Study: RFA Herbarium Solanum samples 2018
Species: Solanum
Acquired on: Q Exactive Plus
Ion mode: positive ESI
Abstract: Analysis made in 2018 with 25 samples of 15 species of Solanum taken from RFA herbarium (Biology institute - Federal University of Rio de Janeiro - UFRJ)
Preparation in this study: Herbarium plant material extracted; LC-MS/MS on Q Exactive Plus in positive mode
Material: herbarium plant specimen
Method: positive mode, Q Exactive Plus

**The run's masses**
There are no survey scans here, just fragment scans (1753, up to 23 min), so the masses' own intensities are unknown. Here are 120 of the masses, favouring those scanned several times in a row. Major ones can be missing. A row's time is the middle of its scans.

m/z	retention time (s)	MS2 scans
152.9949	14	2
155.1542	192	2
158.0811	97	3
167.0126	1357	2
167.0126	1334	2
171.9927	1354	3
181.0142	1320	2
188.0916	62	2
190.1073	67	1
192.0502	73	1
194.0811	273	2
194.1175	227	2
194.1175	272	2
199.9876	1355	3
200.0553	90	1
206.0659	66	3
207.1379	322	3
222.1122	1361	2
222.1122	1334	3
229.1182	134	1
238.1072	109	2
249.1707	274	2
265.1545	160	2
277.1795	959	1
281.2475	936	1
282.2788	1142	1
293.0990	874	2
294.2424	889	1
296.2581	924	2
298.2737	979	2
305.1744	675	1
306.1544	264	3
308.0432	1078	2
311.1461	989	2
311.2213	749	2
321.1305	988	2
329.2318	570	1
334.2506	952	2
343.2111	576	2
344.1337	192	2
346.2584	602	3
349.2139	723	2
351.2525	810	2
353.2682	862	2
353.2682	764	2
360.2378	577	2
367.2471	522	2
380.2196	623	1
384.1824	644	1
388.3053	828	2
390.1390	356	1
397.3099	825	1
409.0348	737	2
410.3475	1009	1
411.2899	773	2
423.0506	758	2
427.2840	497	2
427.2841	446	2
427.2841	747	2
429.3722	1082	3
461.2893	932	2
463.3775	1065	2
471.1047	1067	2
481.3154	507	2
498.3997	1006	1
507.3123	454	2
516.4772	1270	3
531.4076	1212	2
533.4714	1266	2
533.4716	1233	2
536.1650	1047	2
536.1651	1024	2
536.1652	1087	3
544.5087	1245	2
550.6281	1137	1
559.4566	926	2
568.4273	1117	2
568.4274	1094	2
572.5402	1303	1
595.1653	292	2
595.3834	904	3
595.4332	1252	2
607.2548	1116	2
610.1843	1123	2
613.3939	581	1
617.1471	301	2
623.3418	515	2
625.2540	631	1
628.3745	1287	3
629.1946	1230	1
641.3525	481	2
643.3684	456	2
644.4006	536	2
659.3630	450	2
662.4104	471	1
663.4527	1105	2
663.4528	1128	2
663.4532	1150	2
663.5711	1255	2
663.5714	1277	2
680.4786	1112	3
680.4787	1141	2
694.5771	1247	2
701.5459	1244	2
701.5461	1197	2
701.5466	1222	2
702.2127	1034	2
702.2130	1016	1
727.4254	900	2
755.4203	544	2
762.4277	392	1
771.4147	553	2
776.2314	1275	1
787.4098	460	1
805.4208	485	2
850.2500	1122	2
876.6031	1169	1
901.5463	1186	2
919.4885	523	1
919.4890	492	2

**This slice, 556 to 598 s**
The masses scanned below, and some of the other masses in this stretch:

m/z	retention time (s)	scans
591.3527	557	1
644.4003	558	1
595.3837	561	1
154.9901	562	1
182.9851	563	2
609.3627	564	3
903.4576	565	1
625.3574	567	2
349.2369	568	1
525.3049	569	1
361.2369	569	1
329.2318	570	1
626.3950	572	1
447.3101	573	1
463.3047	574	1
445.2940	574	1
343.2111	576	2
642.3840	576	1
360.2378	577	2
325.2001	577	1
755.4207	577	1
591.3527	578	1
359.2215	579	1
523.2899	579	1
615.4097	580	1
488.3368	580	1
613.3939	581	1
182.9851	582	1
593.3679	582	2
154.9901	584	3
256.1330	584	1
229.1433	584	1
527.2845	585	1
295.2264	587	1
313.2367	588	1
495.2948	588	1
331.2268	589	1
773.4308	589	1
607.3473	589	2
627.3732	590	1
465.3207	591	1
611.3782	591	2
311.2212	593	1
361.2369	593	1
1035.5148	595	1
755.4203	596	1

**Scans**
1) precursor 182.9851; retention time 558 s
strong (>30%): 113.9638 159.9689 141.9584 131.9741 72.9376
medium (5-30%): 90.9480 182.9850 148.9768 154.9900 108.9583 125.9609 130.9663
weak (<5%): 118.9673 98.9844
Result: Likely inorganic or metal-containing ion.

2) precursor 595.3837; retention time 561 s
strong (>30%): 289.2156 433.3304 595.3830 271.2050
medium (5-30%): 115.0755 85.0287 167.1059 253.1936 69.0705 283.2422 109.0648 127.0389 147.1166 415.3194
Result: The ion is C33H55O9+. Class: Steroids and steroid derivatives.
Peaks: 69.0705: C5H9+; 85.0287: C4H5O2+; 109.0648: C7H9O+; 115.0755: C6H11O2+; 127.0389: C6H7O3+; 147.1166: C11H15+; 167.1059: C10H15O2+; 271.2050: C19H27O+; 283.2422: C21H31+; 289.2156: C19H29O2+; 415.3194: C27H43O3+; 433.3304: C27H45O4+; 595.3830: precursor

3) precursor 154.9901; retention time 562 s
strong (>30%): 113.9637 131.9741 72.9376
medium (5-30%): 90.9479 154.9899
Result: Likely inorganic or metal-containing ion.

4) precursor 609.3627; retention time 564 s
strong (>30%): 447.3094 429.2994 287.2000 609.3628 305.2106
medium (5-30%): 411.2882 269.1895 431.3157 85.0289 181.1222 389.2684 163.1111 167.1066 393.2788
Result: Ion C33H53O10+, likely [M+H]+ of C33H52O10; structure open.
Peaks: 85.0289: C4H5O2+; 163.1111: C11H15O+; 167.1066: C10H15O2+; 181.1222: C11H17O2+; 269.1895: C19H25O+; 287.2000: C19H27O2+; 305.2106: C19H29O3+; 389.2684: C24H37O4+; 411.2882: C27H39O3+; 429.2994: C27H41O4+; 431.3157: C27H43O4+; 447.3094: C27H43O5+; 609.3628: precursor

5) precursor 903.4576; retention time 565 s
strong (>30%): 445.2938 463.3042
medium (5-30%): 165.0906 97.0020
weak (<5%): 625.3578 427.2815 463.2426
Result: Best ion formula, uncertain: C44H71O19+. Class: Steroids and steroid derivatives.
Peaks: 165.0906: C10H13O2+; 445.2938: C27H41O5+; 463.2426: C36H31+; 463.3042: C27H43O6+; 625.3578: C33H53O11+

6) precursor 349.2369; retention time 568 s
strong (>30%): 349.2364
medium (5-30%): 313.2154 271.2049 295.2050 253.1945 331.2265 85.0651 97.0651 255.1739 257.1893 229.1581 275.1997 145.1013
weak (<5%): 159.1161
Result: The ion is C21H33O4+.
Peaks: 85.0651: C5H9O+; 97.0651: C6H9O+; 145.1013: C11H13+; 159.1161: C12H15+; 229.1581: C16H21O+; 253.1945: C19H25+; 255.1739: C18H23O+; 257.1893: C18H25O+ (loss of C3H8O3); 271.2049: C19H27O+ (loss of C2H6O3); 275.1997: C18H27O2+ (loss of C3H6O2); 295.2050: C21H27O+ (loss of 3 H2O); 313.2154: C21H29O2+ (loss of 2 H2O); 331.2265: C21H31O3+ (loss of H2O); 349.2364: precursor

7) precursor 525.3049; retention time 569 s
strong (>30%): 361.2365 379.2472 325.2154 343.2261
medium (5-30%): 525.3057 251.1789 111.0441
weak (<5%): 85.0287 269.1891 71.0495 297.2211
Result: Ion C28H45O9+, likely [M+H]+ of C28H44O9; structure open.
Peaks: 85.0287: C4H5O2+; 111.0441: C6H7O2+; 251.1789: C19H23+; 269.1891: C19H25O+; 343.2261: C22H31O3+; 361.2365: C22H33O4+; 379.2472: C22H35O5+; 525.3057: precursor

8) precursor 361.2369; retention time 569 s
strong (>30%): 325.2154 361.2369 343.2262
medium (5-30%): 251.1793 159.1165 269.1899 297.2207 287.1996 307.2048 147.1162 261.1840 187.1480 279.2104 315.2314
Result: The ion is C22H33O4+.
Peaks: 147.1162: C11H15+; 159.1165: C12H15+; 187.1480: C14H19+; 251.1793: C19H23+; 261.1840: C17H25O2+; 269.1899: C19H25O+ (loss of C3H8O3); 279.2104: C21H27+; 287.1996: C19H27O2+ (loss of C3H6O2); 297.2207: C21H29O+ (loss of CH2O2 + H2O); 307.2048: C22H27O+ (loss of 3 H2O); 315.2314: C21H31O2+ (loss of CH2O2); 325.2154: C22H29O2+ (loss of 2 H2O); 343.2262: C22H31O3+ (loss of H2O); 361.2369: precursor

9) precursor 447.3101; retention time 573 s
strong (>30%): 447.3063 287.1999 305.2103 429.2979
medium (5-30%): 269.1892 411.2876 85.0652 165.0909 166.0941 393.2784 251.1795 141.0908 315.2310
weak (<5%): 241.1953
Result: Mass differences fit 3 H2O to 393.2784. Small ions: 165.0909 C10H13O2+, 141.0908 C8H13O2+, 85.0652 C5H9O+.

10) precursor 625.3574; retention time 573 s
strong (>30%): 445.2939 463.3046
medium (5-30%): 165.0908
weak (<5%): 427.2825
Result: The ion is C33H53O11+. Class: Steroids and steroid derivatives.
Peaks: 165.0908: C10H13O2+; 445.2939: C27H41O5+; 463.3046: C27H43O6+

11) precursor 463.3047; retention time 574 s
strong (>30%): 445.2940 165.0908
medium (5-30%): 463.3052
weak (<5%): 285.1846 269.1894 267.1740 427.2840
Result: The ion is C27H43O6+. Class: Steroids and steroid derivatives.
Peaks: 165.0908: C10H13O2+; 285.1846: C19H25O2+; 445.2940: C27H41O5+ (loss of H2O); 463.3052: precursor

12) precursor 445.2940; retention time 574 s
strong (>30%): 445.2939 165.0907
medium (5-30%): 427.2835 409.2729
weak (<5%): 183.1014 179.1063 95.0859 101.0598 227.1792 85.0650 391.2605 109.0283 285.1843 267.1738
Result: The ion is C27H41O5+.
Peaks: 85.0650: C5H9O+; 95.0859: C7H11+; 101.0598: C5H9O2+; 109.0283: C6H5O2+; 165.0907: C10H13O2+; 179.1063: C11H15O2+; 183.1014: C10H15O3+; 227.1792: C17H23+; 285.1843: C19H25O2+; 409.2729: C27H37O3+ (loss of 2 H2O); 427.2835: C27H39O4+ (loss of H2O); 445.2939: precursor

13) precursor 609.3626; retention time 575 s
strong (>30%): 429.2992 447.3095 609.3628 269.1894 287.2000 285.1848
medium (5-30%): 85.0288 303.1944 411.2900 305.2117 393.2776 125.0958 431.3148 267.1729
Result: Ion C33H53O10+, likely [M+H]+ of C33H52O10; structure open. Class: Steroids and steroid derivatives.
Peaks: 85.0288: C4H5O2+; 125.0958: C8H13O+; 269.1894: C19H25O+; 285.1848: C19H25O2+; 287.2000: C19H27O2+; 303.1944: C19H27O3+; 305.2117: C19H29O3+; 411.2900: C27H39O3+; 429.2992: C27H41O4+; 431.3148: C27H43O4+; 447.3095: C27H43O5+; 609.3628: precursor

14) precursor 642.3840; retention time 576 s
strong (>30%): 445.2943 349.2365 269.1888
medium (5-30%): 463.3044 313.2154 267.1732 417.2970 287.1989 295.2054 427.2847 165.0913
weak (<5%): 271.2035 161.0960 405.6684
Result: Best ion formula, uncertain: C33H56NO11+.
Peaks: 165.0913: C10H13O2+; 267.1732: C19H23O+; 295.2054: C21H27O+; 313.2154: C21H29O2+; 349.2365: C21H33O4+; 445.2943: C27H41O5+; 463.3044: C27H43O6+
Candidates for C33H52O11 [M+NH4]+, with the chance of each: CC1C2C(CC3C4CC=C5CC(O)CC(O)C5(C)C4C(O)CC32C)OC12CCC(C)(COC1OC(CO)C(O)C(O)C1O)O2 (10%); CC1CCC2(OC1)OC1CC3C4=CCC5(O)CC(OC6OC(CO)C(O)C(O)C6O)C(O)CC5(C)C4(O)CCC3(C)C1C2C (7%); something else (83%)

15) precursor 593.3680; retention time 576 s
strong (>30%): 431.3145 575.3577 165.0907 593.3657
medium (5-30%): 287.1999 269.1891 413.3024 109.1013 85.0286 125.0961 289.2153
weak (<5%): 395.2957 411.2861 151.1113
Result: Ion C33H53O9+, likely [M+H]+ of C33H52O9; structure open. Class: Steroids and steroid derivatives.
Peaks: 85.0286: C4H5O2+; 109.1013: C8H13+; 125.0961: C8H13O+; 151.1113: C10H15O+; 165.0907: C10H13O2+; 269.1891: C19H25O+; 287.1999: C19H27O2+; 289.2153: C19H29O2+; 431.3145: C27H43O4+; 575.3577: C33H51O8+ (loss of H2O); 593.3657: precursor
Candidates for C33H52O9 [M+H]+, with the chance of each: CC1=C(CCC(C)COC2OC(CO)C(O)C(O)C2O)OC2CC3C4CCC5CC(O)CCC5(C)C4CC(=O)C3(C)C12 (6%); CC1=C(CCC(C)COC2OC(CO)C(O)C(O)C2O)OC2CC3C4CC=C5CC(O)CC(O)C5(C)C4CCC3(C)C12 (5%); CC1CCC2(OC1)OC1CC3C4CCC5CC(OC6OC(CO)C(O)C(O)C6O)CCC5(C)C4C(=O)CC3(C)C1C2C (3%); something else (86%)

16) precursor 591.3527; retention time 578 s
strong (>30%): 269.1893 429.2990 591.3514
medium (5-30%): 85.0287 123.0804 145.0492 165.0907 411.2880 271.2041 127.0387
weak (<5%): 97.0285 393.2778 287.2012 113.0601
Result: The ion is C33H51O9+. Class: Steroids and steroid derivatives.
Peaks: 85.0287: C4H5O2+; 97.0285: C5H5O2+; 123.0804: C8H11O+; 127.0387: C6H7O3+; 145.0492: C6H9O4+; 165.0907: C10H13O2+; 269.1893: C19H25O+; 287.2012: C19H27O2+; 393.2778: C27H37O2+; 411.2880: C27H39O3+; 429.2990: C27H41O4+; 591.3514: precursor

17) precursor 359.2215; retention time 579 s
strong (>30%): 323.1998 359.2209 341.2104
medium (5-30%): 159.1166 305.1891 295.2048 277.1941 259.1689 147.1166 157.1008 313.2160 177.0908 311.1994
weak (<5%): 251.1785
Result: The ion is C22H31O4+.
Peaks: 147.1166: C11H15+; 157.1008: C12H13+; 159.1166: C12H15+; 177.0908: C11H13O2+; 251.1785: C19H23+; 259.1689: C17H23O2+; 277.1941: C21H25+; 295.2048: C21H27O+ (loss of CH2O2 + H2O); 305.1891: C22H25O+ (loss of 3 H2O); 311.1994: C21H27O2+ (loss of CH4O2); 313.2160: C21H29O2+ (loss of CH2O2); 323.1998: C22H27O2+ (loss of 2 H2O); 341.2104: C22H29O3+ (loss of H2O); 359.2209: precursor

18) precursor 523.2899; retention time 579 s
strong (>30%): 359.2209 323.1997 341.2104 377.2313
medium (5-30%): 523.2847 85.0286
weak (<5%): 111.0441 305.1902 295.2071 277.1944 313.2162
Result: Ion C28H43O9+, likely [M+H]+ of C28H42O9; structure open. Class: Steroids and steroid derivatives.
Peaks: 85.0286: C4H5O2+; 111.0441: C6H7O2+; 341.2104: C22H29O3+; 359.2209: C22H31O4+; 377.2313: C22H33O5+; 523.2847: precursor
Candidates for C28H42O9 [M+H]+, with the chance of each: Antiaroside I, CC1OC(OC2CCC3C4CCC5(C)C(C6=CC(=O)OC6)CCC5(O)C4CCC3(O)C2)C(O)C(O)C1O (6%); CC1OC(OC2CCC3(O)C(CCC4C3CCC3(C)C(C5=CC(=O)OC5)CCC43O)C2)C(O)C(O)C1O (in silico) (6%); something else (88%)

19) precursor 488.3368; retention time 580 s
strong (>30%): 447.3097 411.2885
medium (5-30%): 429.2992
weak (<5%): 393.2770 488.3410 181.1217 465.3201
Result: The ion is C29H46NO5+.
Peaks: 181.1217: C11H17O2+; 411.2885: C27H39O3+ (loss of C2H7NO2); 429.2992: C27H41O4+ (loss of C2H5NO); 447.3097: C27H43O5+ (loss of C2H3N); 488.3410: precursor

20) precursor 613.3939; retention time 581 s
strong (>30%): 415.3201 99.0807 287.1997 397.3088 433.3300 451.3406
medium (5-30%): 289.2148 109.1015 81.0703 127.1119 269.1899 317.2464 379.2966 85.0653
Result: Ion C33H57O10+, likely [M+H]+ of C33H56O10; structure open.
Peaks: 81.0703: C6H9+; 85.0653: C5H9O+; 99.0807: C6H11O+; 109.1015: C8H13+; 127.1119: C8H15O+; 269.1899: C19H25O+; 287.1997: C19H27O2+; 317.2464: C21H33O2+; 415.3201: C27H43O3+; 433.3300: C27H45O4+; 451.3406: C27H47O5+
Candidates for C33H56O10 [M+H]+, with the chance of each: Tenuifolioside B, CC(C)CCC(O)C(C)(O)C1CCC2(O)C3CC(=O)C4CC(OC5OC(CO)C(O)C(O)C5O)CCC4(C)C3CCC12C (13%); something else (87%)

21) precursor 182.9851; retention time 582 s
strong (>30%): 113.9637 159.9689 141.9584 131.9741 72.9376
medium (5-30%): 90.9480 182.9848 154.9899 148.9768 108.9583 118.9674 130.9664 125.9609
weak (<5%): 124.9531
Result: Likely inorganic or metal-containing ion.

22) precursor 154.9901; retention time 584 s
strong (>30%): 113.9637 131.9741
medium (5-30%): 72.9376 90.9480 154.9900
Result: Likely inorganic or metal-containing ion.

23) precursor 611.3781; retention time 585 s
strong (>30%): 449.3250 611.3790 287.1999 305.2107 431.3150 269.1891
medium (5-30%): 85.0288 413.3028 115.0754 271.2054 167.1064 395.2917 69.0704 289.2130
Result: Ion C33H55O10+, likely [M+H]+ of C33H54O10; structure open. Class: Steroids and steroid derivatives.
Peaks: 69.0704: C5H9+; 85.0288: C4H5O2+; 115.0754: C6H11O2+; 167.1064: C10H15O2+; 269.1891: C19H25O+; 271.2054: C19H27O+; 287.1999: C19H27O2+; 305.2107: C19H29O3+; 431.3150: C27H43O4+; 449.3250: C27H45O5+; 611.3790: precursor

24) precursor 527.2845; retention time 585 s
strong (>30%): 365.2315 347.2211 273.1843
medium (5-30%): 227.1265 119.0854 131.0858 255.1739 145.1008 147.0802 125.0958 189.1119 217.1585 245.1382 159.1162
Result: The ion is C27H43O10+.
Peaks: 119.0854: C9H11+; 125.0958: C8H13O+; 131.0858: C10H11+; 145.1008: C11H13+; 147.0802: C10H11O+; 159.1162: C12H15+; 189.1119: C9H17O4+; 217.1585: C15H21O+; 245.1382: C12H21O5+; 255.1739: C18H23O+; 273.1843: C18H25O2+; 347.2211: C21H31O4+; 365.2315: C21H33O5+

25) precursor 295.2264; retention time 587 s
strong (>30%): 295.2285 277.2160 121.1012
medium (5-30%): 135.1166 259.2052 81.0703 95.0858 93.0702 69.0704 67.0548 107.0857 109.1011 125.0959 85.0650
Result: C18H30O3, [M+H]+: FA 18:3;O or an isomer (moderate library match). The places of the oxygens and of any double bond are not determined. Class: fatty acid.
Peaks: 81.0703: C6H9+; 93.0702: C7H9+; 95.0858: C7H11+; 107.0857: C8H11+; 109.1011: C8H13+; 121.1012: C9H13+; 135.1166: C10H15+; 259.2052: C18H27O+ (loss of 2 H2O); 277.2160: C18H29O2+ (loss of H2O); 295.2285: precursor

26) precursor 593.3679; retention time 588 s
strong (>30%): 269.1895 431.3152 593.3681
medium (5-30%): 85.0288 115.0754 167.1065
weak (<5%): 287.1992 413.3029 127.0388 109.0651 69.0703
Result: Ion C33H53O9+, likely [M+H]+ of C33H52O9; structure open. Class: Steroids and steroid derivatives.
Peaks: 69.0703: C5H9+; 85.0288: C4H5O2+; 109.0651: C7H9O+; 115.0754: C6H11O2+; 127.0388: C6H7O3+; 167.1065: C10H15O2+; 269.1895: C19H25O+; 431.3152: C27H43O4+; 593.3681: precursor

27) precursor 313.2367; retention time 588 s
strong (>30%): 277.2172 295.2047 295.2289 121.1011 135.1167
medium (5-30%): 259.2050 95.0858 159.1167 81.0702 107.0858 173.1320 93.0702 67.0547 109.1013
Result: The ion is C18H33O4+.
Peaks: 67.0547: C5H7+; 81.0702: C6H9+; 93.0702: C7H9+; 95.0858: C7H11+; 107.0858: C8H11+; 109.1013: C8H13+; 121.1011: C9H13+; 135.1167: C10H15+; 159.1167: C12H15+; 259.2050: C18H27O+ (loss of 3 H2O)

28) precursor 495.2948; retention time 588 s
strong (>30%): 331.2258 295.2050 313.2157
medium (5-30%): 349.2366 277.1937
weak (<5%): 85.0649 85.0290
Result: The ion is C27H43O8+. Class: Steroids and steroid derivatives.
Peaks: 313.2157: C21H29O2+; 331.2258: C21H31O3+; 349.2366: C21H33O4+

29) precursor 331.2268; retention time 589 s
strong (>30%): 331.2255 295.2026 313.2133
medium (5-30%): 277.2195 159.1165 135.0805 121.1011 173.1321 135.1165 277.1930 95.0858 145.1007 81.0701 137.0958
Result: The ion is C21H31O3+.

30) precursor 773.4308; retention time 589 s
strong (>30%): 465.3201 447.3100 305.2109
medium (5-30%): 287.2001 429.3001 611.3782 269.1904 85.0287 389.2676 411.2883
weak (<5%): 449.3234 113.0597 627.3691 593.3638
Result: Ion C39H65O15+, likely [M+H]+ of C39H64O15; structure open. Class: Steroids and steroid derivatives.
Peaks: 85.0287: C4H5O2+; 113.0597: C6H9O2+; 269.1904: C19H25O+; 287.2001: C19H27O2+; 305.2109: C19H29O3+; 389.2676: C24H37O4+; 411.2883: C27H39O3+; 429.3001: C27H41O4+; 447.3100: C27H43O5+; 465.3201: C27H45O6+; 611.3782: C33H55O10+

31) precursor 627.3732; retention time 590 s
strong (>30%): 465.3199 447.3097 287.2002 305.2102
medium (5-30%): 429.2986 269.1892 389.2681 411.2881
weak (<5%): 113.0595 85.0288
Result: Ion C33H55O11+, likely [M+H]+ of C33H54O11; structure open. Class: Steroids and steroid derivatives.
Peaks: 113.0595: C6H9O2+; 269.1892: C19H25O+; 287.2002: C19H27O2+; 305.2102: C19H29O3+; 389.2681: C24H37O4+; 429.2986: C27H41O4+; 447.3097: C27H43O5+; 465.3199: C27H45O6+

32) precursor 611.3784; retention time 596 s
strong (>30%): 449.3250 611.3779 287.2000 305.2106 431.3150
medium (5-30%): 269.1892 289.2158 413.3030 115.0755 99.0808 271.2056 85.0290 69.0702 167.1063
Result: Ion C33H55O10+, likely [M+H]+ of C33H54O10; structure open. Class: Steroids and steroid derivatives.
Peaks: 69.0702: C5H9+; 85.0290: C4H5O2+; 99.0808: C6H11O+; 115.0755: C6H11O2+; 167.1063: C10H15O2+; 269.1892: C19H25O+; 271.2056: C19H27O+; 287.2000: C19H27O2+; 289.2158: C19H29O2+; 305.2106: C19H29O3+; 431.3150: C27H43O4+; 449.3250: C27H45O5+; 611.3779: precursor

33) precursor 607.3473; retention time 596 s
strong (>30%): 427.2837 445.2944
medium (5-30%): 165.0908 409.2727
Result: The ion is C33H51O10+. Class: Steroids and steroid derivatives.
Peaks: 165.0908: C10H13O2+; 409.2727: C27H37O3+; 427.2837: C27H39O4+; 445.2944: C27H41O5+

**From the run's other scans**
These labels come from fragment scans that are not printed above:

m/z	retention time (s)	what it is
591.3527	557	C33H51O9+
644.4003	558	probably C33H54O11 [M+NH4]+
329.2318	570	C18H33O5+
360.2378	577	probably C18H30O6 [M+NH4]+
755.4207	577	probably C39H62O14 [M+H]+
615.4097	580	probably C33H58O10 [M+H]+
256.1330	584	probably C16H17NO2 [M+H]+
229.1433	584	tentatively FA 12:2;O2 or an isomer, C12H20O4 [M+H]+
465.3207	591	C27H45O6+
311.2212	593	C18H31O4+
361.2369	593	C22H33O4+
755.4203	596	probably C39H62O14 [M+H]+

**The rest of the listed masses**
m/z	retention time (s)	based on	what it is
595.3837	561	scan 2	C33H55O9+
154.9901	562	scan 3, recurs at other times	probably an inorganic or metal-containing ion (perhaps background, or a peak's tail)
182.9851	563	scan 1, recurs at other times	probably an inorganic or metal-containing ion (perhaps background, or a peak's tail)
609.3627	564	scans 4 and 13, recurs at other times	probably C33H52O10 [M+H]+ (perhaps background, or a peak's tail)
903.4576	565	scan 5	tentatively C44H71O19+
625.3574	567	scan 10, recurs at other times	C33H53O11+ (perhaps background, or a peak's tail)
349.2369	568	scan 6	C21H33O4+
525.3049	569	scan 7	probably C28H44O9 [M+H]+
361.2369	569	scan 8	C22H33O4+
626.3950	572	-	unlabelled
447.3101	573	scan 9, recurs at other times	unlabelled (perhaps background, or a peak's tail)
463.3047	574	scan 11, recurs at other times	C27H43O6+ (perhaps background, or a peak's tail)
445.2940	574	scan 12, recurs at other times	C27H41O5+ (perhaps background, or a peak's tail)
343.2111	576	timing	probably [M+H]+ of the molecule that gives 360.2378 (C18H30O6)
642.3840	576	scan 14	tentatively C33H56NO11+
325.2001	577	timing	probably [M+H-H2O]+ of the molecule that gives 360.2378 (C18H30O6)
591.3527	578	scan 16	C33H51O9+
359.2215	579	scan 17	C22H31O4+
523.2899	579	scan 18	probably C28H42O9 [M+H]+
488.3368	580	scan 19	C29H46NO5+
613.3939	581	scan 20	probably C33H56O10 [M+H]+
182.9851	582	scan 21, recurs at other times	probably an inorganic or metal-containing ion (perhaps background, or a peak's tail)
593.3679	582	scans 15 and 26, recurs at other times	probably C33H52O9 [M+H]+ (perhaps background, or a peak's tail)
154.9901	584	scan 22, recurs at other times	probably an inorganic or metal-containing ion (perhaps background, or a peak's tail)
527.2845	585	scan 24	C27H43O10+
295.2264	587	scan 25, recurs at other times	tentatively FA 18:3;O or an isomer, C18H30O3 [M+H]+ (perhaps background, or a peak's tail)
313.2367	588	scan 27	C18H33O4+
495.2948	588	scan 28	C27H43O8+
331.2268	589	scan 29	probably C21H31O3+
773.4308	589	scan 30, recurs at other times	probably C39H64O15 [M+H]+ (perhaps background, or a peak's tail)
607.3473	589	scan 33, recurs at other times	C33H51O10+ (perhaps background, or a peak's tail)
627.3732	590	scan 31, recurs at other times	probably C33H54O11 [M+H]+ (perhaps background, or a peak's tail)
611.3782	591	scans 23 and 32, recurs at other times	probably C33H54O10 [M+H]+ (perhaps background, or a peak's tail)
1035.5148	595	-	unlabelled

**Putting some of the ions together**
- At 577 s, 3 masses probably come from one molecule, C18H30O6: 360.2378 [M+NH4]+, 343.2111 [M+H]+ and 325.2001 [M+H-H2O]+.